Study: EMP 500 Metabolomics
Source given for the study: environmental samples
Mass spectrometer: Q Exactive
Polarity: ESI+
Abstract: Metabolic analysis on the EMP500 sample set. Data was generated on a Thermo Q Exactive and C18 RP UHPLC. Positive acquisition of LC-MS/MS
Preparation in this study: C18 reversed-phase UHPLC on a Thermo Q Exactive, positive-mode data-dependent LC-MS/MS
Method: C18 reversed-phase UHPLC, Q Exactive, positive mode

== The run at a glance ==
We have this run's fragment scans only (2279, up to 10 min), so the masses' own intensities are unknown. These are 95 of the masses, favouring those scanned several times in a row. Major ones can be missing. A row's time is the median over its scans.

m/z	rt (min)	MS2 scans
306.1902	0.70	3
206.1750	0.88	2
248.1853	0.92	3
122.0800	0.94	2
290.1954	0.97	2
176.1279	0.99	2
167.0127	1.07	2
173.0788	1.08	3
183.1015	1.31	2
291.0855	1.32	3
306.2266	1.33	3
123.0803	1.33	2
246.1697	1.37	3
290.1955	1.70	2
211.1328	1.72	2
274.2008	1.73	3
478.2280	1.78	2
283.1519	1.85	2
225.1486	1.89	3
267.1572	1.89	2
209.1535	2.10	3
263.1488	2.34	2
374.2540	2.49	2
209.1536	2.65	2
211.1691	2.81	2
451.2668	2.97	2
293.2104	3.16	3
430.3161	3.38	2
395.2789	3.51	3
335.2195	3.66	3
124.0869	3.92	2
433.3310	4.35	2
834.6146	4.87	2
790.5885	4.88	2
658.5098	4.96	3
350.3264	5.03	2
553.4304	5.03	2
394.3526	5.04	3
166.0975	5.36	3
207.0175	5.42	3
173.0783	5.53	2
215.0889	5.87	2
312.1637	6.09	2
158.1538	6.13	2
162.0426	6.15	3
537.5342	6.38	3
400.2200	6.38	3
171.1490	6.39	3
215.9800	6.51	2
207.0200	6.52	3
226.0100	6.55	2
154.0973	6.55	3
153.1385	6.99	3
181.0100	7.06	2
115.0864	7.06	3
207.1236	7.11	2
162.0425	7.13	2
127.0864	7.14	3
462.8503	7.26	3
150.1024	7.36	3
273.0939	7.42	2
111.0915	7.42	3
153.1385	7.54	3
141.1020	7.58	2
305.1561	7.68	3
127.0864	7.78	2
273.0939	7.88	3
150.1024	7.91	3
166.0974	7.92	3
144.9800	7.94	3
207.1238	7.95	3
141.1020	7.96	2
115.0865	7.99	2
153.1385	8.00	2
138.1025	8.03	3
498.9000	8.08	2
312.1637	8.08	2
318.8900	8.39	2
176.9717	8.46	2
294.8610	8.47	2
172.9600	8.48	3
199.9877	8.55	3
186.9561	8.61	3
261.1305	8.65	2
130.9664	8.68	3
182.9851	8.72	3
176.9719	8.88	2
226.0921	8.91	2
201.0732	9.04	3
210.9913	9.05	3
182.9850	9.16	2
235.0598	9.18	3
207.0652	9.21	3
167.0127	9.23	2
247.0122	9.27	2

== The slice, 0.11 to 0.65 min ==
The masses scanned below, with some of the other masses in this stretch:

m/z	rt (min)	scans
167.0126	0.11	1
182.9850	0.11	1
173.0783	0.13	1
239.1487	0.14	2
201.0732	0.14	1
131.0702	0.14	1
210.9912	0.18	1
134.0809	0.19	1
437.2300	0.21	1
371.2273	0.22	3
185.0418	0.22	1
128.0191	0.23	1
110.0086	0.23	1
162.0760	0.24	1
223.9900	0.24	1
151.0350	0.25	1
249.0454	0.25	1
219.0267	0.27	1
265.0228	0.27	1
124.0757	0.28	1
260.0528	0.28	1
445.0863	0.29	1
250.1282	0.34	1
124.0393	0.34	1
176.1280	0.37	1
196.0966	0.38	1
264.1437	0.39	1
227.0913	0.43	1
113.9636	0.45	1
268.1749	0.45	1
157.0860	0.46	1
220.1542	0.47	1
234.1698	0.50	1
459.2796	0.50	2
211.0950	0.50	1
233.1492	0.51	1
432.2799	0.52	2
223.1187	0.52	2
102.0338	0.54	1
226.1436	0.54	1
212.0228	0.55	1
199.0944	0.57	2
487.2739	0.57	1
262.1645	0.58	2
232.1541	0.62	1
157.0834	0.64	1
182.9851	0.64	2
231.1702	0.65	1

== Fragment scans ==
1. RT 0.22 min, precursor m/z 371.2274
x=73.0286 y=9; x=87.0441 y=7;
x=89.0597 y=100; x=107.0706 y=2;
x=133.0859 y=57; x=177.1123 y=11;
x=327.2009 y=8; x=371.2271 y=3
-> [M+H]+ of C16H34O9, probably Octaethylene glycol, OCCOCCOCCOCCOCCOCCOCCOCCO. Confidence 0.73. Likely class: Organooxygen compounds.
Ranked candidates for C16H34O9 [M+H]+: Octaethylene glycol, OCCOCCOCCOCCOCCOCCOCCOCCO 0.73; something else 0.27
Peak formulas, by exact mass: 371.2271 C16H35O9+ (precursor); 327.2009 C14H31O8+ loss of C2H4O; 177.1123 C8H17O4+ (*CCOCCOCCOCCO); 133.0859 C6H13O3+ (*CCOCCOCCO); 89.0597 C4H9O2+ (*CCOCCO); 87.0441 C4H7O2+; 73.0286 C3H5O2+

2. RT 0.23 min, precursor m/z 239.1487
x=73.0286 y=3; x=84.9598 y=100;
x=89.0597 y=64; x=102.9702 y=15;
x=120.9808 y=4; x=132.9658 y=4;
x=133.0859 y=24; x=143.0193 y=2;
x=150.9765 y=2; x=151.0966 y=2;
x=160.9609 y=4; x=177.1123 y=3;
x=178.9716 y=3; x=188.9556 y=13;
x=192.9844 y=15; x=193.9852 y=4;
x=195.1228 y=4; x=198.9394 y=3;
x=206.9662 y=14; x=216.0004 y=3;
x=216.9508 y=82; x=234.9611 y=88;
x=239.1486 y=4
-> Composition C10H23O6+; not identified further. Some main peaks are unassigned, so the spectrum may be mixed.

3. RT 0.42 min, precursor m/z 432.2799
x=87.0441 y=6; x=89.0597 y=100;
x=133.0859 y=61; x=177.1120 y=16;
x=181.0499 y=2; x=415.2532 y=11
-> [M+NH4]+ of C18H38O10, probably Nonaethylene glycol, OCCOCCOCCOCCOCCOCCOCCOCCOCCO. Confidence 0.88.
Ranked candidates for C18H38O10 [M+NH4]+: Nonaethylene glycol, OCCOCCOCCOCCOCCOCCOCCOCCOCCO 0.88; something else 0.12
Peak formulas, by exact mass: 415.2532 C18H39O10+ loss of NH3; 177.1120 C8H17O4+ (*CCOCCOCCOCCO); 133.0859 C6H13O3+ (*CCOCCOCCO); 89.0597 C4H9O2+ (*CCOCCO); 87.0441 C4H7O2+

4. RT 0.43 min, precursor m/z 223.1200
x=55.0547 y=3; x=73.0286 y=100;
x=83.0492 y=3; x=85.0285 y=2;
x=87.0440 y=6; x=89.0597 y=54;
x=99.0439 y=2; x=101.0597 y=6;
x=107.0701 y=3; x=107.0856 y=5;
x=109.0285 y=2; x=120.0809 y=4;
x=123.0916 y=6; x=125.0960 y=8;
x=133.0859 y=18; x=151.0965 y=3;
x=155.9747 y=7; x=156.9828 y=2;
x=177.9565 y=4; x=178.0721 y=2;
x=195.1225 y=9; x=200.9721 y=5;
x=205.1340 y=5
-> Low-mass fragments fit 123.0916 C7H11N2+, 107.0856 C8H11+, 89.0597 C4H9O2+, 87.0440 C4H7O2+, 73.0286 C3H5O2+. Possible markers: 89.0597 (polyethylene glycol unit).

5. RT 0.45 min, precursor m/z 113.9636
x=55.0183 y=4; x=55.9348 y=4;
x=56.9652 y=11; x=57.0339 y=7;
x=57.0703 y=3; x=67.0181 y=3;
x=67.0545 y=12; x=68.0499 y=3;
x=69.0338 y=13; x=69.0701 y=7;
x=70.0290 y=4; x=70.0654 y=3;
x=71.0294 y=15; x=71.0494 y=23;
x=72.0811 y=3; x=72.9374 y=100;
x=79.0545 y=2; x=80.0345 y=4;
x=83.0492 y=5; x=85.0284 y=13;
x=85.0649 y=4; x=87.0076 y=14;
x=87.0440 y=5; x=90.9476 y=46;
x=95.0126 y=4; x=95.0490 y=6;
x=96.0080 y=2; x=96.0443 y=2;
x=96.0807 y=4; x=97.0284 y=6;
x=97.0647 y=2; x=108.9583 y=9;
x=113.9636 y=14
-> Likely iron adduct ion: FeC2H4NO+. Confidence 0.97.

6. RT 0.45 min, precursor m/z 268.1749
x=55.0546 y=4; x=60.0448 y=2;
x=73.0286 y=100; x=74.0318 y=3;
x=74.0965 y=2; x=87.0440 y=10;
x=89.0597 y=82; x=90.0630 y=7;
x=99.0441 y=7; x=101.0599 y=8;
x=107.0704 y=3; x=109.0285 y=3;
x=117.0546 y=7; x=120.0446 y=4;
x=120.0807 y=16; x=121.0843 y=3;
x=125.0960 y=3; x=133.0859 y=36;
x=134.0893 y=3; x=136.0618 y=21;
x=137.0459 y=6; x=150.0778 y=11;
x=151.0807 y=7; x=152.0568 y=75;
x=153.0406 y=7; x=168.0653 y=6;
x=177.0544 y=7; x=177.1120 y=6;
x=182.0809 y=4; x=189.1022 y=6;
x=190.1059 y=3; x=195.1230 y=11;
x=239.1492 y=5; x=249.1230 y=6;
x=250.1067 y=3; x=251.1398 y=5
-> C11H26NO6+; most likely C11H22O6 as [M+NH4]+. No structure assigned. A better scan would help confirm this. Confidence 0.91.
Ranked candidates for C11H22O6 [M+NH4]+: CCOCCOCCOCCOCCOC=O (in silico) 0.09; 3-[2-[2-[2-(2-hydroxyethoxy)ethoxy]ethoxy]ethoxy]propanal, O=CCCOCCOCCOCCOCCO 0.08; 2-[2-[2-[2-(oxiran-2-ylmethoxy)ethoxy]ethoxy]ethoxy]ethanol, OCCOCCOCCOCCOCC1CO1 0.04; something else 0.79
Peak formulas, by exact mass: 239.1492 C10H23O6+ loss of CH3N; 195.1230 C8H19O5+ loss of C3H7NO; 177.1120 C8H17O4+ loss of C3H9NO2; 133.0859 C6H13O3+ loss of C5H13NO3; 117.0546 C5H9O3+; 101.0599 C5H9O2+; 99.0441 C5H7O2+; 89.0597 C4H9O2+ loss of C7H17NO4; 87.0440 C4H7O2+; 73.0286 C3H5O2+; 55.0546 C4H7+

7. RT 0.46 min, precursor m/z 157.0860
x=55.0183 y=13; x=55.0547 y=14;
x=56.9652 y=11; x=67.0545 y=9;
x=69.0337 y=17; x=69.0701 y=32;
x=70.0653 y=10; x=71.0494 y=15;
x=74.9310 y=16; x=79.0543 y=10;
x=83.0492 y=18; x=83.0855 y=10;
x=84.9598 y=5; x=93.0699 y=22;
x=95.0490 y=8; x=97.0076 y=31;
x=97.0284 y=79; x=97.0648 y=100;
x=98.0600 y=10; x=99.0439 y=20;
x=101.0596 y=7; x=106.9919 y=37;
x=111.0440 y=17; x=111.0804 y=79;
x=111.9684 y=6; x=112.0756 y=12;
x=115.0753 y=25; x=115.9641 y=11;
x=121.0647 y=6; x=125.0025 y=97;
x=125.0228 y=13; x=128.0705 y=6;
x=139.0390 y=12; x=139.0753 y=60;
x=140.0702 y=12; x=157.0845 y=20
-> C8H13O3+; most likely C8H12O3 as [M+H]+. No structure assigned. Confidence 0.85.
Peak formulas, by exact mass: 157.0845 C8H13O3+ (precursor); 139.0753 C8H11O2+ loss of H2O; 121.0647 C8H9O+ loss of 2 H2O; 115.0753 C6H11O2+ loss of C2H2O; 111.0804 C7H11O+ loss of CH2O2; 111.0440 C6H7O2+ loss of C2H6O; 101.0596 C5H9O2+ loss of C3H4O; 99.0439 C5H7O2+ loss of C3H6O; 97.0648 C6H9O+ loss of C2H4O2; 97.0284 C5H5O2+ loss of C3H8O; 95.0490 C6H7O+ loss of C2H6O2; 93.0699 C7H9+ loss of CH2O2 + H2O; 83.0855 C6H11+ loss of C2H2O3; 83.0492 C5H7O+ loss of C3H6O2; 79.0543 C6H7+ loss of C2H6O3; 71.0494 C4H7O+ loss of C4H6O2; 69.0701 C5H9+ loss of C3H4O3; 69.0337 C4H5O+ loss of C4H8O2; 67.0545 C5H7+ loss of C3H6O3; 55.0547 C4H7+ loss of C4H6O3; 55.0183 C3H3O+ loss of C5H10O2

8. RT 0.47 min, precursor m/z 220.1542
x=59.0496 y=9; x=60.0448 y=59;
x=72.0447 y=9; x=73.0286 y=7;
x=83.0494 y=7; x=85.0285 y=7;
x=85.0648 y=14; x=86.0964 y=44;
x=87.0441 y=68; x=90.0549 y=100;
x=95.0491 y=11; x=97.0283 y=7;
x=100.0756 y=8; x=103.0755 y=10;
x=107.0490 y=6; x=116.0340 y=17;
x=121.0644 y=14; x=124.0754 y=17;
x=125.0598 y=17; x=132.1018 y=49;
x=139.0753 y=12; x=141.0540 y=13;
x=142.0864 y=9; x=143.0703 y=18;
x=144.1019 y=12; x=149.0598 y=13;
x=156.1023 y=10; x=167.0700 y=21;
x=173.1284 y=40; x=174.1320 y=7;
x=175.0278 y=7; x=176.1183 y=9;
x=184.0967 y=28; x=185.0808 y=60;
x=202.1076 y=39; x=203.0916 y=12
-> C10H22NO4+; most likely C10H21NO4 as [M+H]+. No structure assigned. Confidence 0.80.
Peak formulas, by exact mass: 156.1023 C8H14NO2+; 144.1019 C7H14NO2+ loss of C3H8O2; 143.0703 C7H11O3+; 142.0864 C7H12NO2+; 139.0753 C8H11O2+; 132.1018 C6H14NO2+ loss of C4H8O2; 125.0598 C7H9O2+; 124.0754 C7H10NO+; 121.0644 C8H9O+; 116.0340 C4H6NO3+; 107.0490 C7H7O+; 103.0755 C5H11O2+ loss of C5H11NO2; 100.0756 C5H10NO+ loss of C5H12O3; 97.0283 C5H5O2+; 95.0491 C6H7O+; 90.0549 C3H8NO2+ loss of C7H14O2; 87.0441 C4H7O2+ loss of C6H15NO2; 86.0964 C5H12N+ loss of C5H10O4; 85.0648 C5H9O+ loss of C5H13NO3; 85.0285 C4H5O2+; 83.0494 C5H7O+; 73.0286 C3H5O2+ loss of C7H17NO2; 72.0447 C3H6NO+ loss of C7H16O3; 60.0448 C2H6NO+ loss of C8H16O3; 59.0496 C3H7O+ loss of C7H15NO3

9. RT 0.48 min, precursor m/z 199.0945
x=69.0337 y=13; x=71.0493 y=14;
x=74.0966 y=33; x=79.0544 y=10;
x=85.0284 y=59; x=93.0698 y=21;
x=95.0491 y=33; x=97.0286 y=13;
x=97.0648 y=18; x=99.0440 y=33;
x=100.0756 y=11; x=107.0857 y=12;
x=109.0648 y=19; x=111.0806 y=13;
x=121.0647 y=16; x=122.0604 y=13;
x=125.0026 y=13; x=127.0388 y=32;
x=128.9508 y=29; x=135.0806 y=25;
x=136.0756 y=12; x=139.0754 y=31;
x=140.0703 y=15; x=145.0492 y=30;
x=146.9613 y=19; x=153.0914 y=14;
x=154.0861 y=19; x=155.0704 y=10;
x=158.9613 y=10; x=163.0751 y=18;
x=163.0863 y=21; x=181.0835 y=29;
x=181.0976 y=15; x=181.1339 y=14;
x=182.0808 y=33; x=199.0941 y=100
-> Losses from the precursor: H2O to 181.0835. Low-mass fragments fit 155.0704 C8H11O3+, 122.0604 C7H8NO+, 93.0698 C7H9+, 71.0493 C4H7O+.

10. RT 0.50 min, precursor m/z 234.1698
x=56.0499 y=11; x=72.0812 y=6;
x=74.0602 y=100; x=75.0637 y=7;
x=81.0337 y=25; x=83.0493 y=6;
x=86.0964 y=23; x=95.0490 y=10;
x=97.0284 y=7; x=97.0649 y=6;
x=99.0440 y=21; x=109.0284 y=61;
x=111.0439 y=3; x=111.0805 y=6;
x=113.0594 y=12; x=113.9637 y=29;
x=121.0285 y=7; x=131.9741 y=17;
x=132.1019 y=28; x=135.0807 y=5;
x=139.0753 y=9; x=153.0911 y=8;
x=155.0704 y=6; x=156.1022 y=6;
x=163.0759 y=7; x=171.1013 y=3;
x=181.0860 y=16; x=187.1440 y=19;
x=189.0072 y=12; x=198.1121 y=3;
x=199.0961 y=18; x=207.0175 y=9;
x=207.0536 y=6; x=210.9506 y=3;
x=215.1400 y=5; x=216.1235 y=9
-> Ion formula probably C11H24NO4+. Confidence 0.63.
Peak formulas, by exact mass: 156.1022 C8H14NO2+; 153.0911 C9H13O2+; 139.0753 C8H11O2+; 135.0807 C9H11O+; 132.1019 C6H14NO2+ loss of C5H10O2; 113.0594 C6H9O2+; 111.0805 C7H11O+; 109.0284 C6H5O2+; 99.0440 C5H7O2+; 97.0649 C6H9O+; 97.0284 C5H5O2+; 95.0490 C6H7O+; 86.0964 C5H12N+ loss of C6H12O4; 83.0493 C5H7O+; 81.0337 C5H5O+; 74.0602 C3H8NO+ loss of C8H16O3; 72.0812 C4H10N+ loss of C7H14O4; 56.0499 C3H6N+ loss of C8H18O4

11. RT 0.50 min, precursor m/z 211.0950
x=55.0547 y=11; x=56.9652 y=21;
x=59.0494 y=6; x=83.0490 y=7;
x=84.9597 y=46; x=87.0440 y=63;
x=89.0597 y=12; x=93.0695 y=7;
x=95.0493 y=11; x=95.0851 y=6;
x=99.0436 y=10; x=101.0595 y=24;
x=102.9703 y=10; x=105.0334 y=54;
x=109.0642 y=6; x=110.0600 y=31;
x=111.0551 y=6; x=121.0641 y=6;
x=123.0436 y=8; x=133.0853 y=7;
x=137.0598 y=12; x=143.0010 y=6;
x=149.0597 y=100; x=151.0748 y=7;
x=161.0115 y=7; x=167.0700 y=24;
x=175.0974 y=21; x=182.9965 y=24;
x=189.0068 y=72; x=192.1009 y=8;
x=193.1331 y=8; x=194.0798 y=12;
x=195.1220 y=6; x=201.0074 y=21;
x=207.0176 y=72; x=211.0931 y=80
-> Low-mass fragments fit 95.0851 C7H11+, 95.0493 C6H7O+, 93.0695 C7H9+, 89.0597 C4H9O2+, 87.0440 C4H7O2+, 59.0494 C3H7O+, 55.0547 C4H7+.

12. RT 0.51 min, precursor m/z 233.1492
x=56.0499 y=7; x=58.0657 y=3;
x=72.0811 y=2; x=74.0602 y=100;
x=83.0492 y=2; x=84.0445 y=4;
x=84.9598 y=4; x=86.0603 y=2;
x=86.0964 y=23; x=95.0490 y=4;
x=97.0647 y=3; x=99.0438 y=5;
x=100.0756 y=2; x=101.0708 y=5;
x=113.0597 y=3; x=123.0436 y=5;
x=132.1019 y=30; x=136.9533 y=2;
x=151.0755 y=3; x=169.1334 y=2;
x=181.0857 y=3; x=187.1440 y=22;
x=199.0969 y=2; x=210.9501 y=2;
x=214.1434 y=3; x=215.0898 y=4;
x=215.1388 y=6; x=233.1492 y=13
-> C10H21N2O4+; most likely C10H20N2O4 as [M+H]+. No structure assigned. Confidence 0.96.
Peak formulas, by exact mass: 233.1492 C10H21N2O4+ (precursor); 215.1388 C10H19N2O3+ loss of H2O; 187.1440 C9H19N2O2+ loss of CH2O2; 132.1019 C6H14NO2+ loss of C4H7NO2; 123.0436 C7H7O2+; 101.0708 C4H9N2O+ loss of C6H12O3; 99.0438 C5H7O2+ loss of C5H14N2O2; 86.0964 C5H12N+ loss of C5H9NO4; 74.0602 C3H8NO+ loss of C7H13NO3; 56.0499 C3H6N+ loss of C7H15NO4

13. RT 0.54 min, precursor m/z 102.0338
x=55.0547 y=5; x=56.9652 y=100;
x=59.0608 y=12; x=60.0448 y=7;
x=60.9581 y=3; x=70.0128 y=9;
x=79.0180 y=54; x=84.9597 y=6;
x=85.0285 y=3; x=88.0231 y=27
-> No confident match or formula.

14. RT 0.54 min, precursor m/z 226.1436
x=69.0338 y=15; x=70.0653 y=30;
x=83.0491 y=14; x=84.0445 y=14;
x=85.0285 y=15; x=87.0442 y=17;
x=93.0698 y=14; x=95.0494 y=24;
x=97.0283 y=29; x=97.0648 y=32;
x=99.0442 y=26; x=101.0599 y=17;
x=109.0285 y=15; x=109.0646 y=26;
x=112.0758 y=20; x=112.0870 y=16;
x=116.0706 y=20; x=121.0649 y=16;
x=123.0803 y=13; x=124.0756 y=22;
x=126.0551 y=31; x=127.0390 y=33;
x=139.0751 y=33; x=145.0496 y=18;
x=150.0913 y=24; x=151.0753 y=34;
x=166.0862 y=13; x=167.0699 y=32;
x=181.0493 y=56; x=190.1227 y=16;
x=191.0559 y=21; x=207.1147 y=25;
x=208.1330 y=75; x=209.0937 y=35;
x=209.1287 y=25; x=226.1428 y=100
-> Losses from the precursor: H2O to 208.1330, 2 H2O to 190.1227, C3H9N to 167.0699. Low-mass fragments fit 127.0390 C6H7O3+, 126.0551 C6H8NO2+, 121.0649 C8H9O+, 116.0706 C5H10NO2+, 112.0758 C6H10NO+, 101.0599 C5H9O2+, 99.0442 C5H7O2+, 95.0494 C6H7O+, 93.0698 C7H9+, 87.0442 C4H7O2+, 85.0285 C4H5O2+, 84.0445 C4H6NO+, 70.0653 C4H8N+, 69.0338 C4H5O+. Possible markers: 84.0445 (glutamate or glutamine fragment), 70.0653 (proline immonium).

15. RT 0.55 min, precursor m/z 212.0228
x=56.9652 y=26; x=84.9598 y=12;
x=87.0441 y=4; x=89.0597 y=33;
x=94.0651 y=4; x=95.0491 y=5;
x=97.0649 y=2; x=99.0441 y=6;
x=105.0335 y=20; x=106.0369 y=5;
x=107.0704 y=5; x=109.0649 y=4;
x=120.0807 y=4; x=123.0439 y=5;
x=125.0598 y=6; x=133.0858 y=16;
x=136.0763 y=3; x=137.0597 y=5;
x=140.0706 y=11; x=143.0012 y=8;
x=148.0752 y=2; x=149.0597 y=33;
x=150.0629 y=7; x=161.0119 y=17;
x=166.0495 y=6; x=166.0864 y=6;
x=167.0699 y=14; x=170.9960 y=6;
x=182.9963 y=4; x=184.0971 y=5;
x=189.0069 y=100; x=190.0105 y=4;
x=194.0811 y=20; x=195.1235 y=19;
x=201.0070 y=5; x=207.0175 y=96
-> Reads as metal adduct ion. A better scan would help confirm this. Confidence 0.68.

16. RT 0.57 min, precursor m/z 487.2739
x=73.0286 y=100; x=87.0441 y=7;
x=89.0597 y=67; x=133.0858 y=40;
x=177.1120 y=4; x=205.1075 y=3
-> Ion formula probably C21H43O12+. Confidence 0.54.
Ranked candidates for C21H42O12 [M+H]+: O=COCCOCCOCCOCCOCCOCCOCCOCCOCCOCCO (in silico) 0.14; something else 0.86
Peak formulas, by exact mass: 133.0858 C6H13O3+; 89.0597 C4H9O2+; 87.0441 C4H7O2+; 73.0286 C3H5O2+

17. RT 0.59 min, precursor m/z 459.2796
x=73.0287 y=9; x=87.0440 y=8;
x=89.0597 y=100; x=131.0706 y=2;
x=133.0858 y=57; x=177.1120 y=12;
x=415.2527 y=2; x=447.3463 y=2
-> Tentatively decaethylene glycol, OCCOCCOCCOCCOCCOCCOCCOCCOCCOCCO (C20H42O11, [M+H]+). Confidence 0.67.
Ranked candidates for C20H42O11 [M+H]+: decaethylene glycol, OCCOCCOCCOCCOCCOCCOCCOCCOCCOCCO 0.67; something else 0.33
Peak formulas, by exact mass: 177.1120 C8H17O4+; 133.0858 C6H13O3+; 89.0597 C4H9O2+; 87.0440 C4H7O2+; 73.0287 C3H5O2+

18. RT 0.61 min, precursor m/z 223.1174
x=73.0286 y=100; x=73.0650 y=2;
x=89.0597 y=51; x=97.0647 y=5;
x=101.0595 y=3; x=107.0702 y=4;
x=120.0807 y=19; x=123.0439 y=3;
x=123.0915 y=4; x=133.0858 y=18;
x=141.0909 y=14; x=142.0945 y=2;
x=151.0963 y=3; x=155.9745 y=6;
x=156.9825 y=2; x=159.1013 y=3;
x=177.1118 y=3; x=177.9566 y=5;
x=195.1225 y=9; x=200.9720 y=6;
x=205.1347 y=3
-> Formula candidates: C9H19O6+ 0.84. If right, neutral C9H18O6, [M+H]+. If C9H19O6+: assigned product ions: 195.1225 C8H19O5+, 141.0909 C8H13O2+, 133.0858 C6H13O3+, 97.0647 C6H9O+, 89.0597 C4H9O2+, 73.0286 C3H5O2+.

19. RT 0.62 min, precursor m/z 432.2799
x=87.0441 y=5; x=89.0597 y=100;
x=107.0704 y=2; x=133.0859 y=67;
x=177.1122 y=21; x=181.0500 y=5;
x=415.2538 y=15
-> [M+NH4]+ of C18H38O10, probably Nonaethylene glycol, OCCOCCOCCOCCOCCOCCOCCOCCOCCO. Confidence 0.88.
Ranked candidates for C18H38O10 [M+NH4]+: Nonaethylene glycol, OCCOCCOCCOCCOCCOCCOCCOCCOCCO 0.88; something else 0.12
Peak formulas, by exact mass: 415.2538 C18H39O10+ loss of NH3; 181.0500 C9H9O4+; 177.1122 C8H17O4+ (*CCOCCOCCOCCO); 133.0859 C6H13O3+ (*CCOCCOCCO); 89.0597 C4H9O2+ (*CCOCCO); 87.0441 C4H7O2+

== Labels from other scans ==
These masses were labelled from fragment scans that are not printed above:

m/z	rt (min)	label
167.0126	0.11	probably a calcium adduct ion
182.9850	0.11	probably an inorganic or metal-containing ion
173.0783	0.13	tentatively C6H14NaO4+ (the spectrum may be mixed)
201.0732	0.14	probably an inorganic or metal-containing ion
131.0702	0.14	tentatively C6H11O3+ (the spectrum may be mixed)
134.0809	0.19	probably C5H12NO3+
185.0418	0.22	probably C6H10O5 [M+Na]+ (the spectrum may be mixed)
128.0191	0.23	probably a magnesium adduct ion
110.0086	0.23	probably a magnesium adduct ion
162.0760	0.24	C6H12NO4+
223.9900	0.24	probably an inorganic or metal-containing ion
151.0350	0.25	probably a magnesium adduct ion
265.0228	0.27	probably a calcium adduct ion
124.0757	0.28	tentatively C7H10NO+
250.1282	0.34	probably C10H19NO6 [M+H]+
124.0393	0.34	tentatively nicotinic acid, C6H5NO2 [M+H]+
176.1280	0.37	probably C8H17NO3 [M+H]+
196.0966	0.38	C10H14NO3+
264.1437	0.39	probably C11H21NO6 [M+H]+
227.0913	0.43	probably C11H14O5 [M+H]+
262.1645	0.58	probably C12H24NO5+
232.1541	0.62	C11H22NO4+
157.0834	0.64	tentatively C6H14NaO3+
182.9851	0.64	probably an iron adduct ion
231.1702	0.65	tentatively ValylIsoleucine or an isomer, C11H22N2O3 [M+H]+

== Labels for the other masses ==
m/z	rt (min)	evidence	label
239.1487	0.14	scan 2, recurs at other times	probably C10H23O6+ (the spectrum may be mixed) (perhaps background, or a peak's tail)
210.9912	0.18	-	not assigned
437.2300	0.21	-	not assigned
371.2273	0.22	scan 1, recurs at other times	likely Octaethylene glycol, C16H34O9 [M+H]+, usually a lab contaminant (perhaps background, or a peak's tail)
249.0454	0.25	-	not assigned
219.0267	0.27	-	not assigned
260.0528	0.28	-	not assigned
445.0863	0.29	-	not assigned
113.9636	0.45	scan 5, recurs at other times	probably an iron adduct ion (perhaps background, or a peak's tail)
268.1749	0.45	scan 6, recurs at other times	probably C11H22O6 [M+NH4]+ (perhaps background, or a peak's tail)
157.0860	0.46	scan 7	probably C8H12O3 [M+H]+
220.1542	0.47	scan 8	probably C10H21NO4 [M+H]+
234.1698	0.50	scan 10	tentatively C11H24NO4+
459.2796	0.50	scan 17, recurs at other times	tentatively decaethylene glycol, C20H42O11 [M+H]+, usually a lab contaminant (perhaps background, or a peak's tail)
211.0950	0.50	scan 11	not assigned
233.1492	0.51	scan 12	probably C10H20N2O4 [M+H]+
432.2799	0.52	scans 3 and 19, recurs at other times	likely Nonaethylene glycol, C18H38O10 [M+NH4]+, usually a lab contaminant (perhaps background, or a peak's tail)
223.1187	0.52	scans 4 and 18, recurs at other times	not assigned (perhaps background, or a peak's tail)
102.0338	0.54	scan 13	not assigned
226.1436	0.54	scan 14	not assigned
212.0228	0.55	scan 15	probably a metal adduct ion
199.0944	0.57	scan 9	not assigned
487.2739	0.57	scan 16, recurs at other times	tentatively C21H43O12+ (perhaps background, or a peak's tail)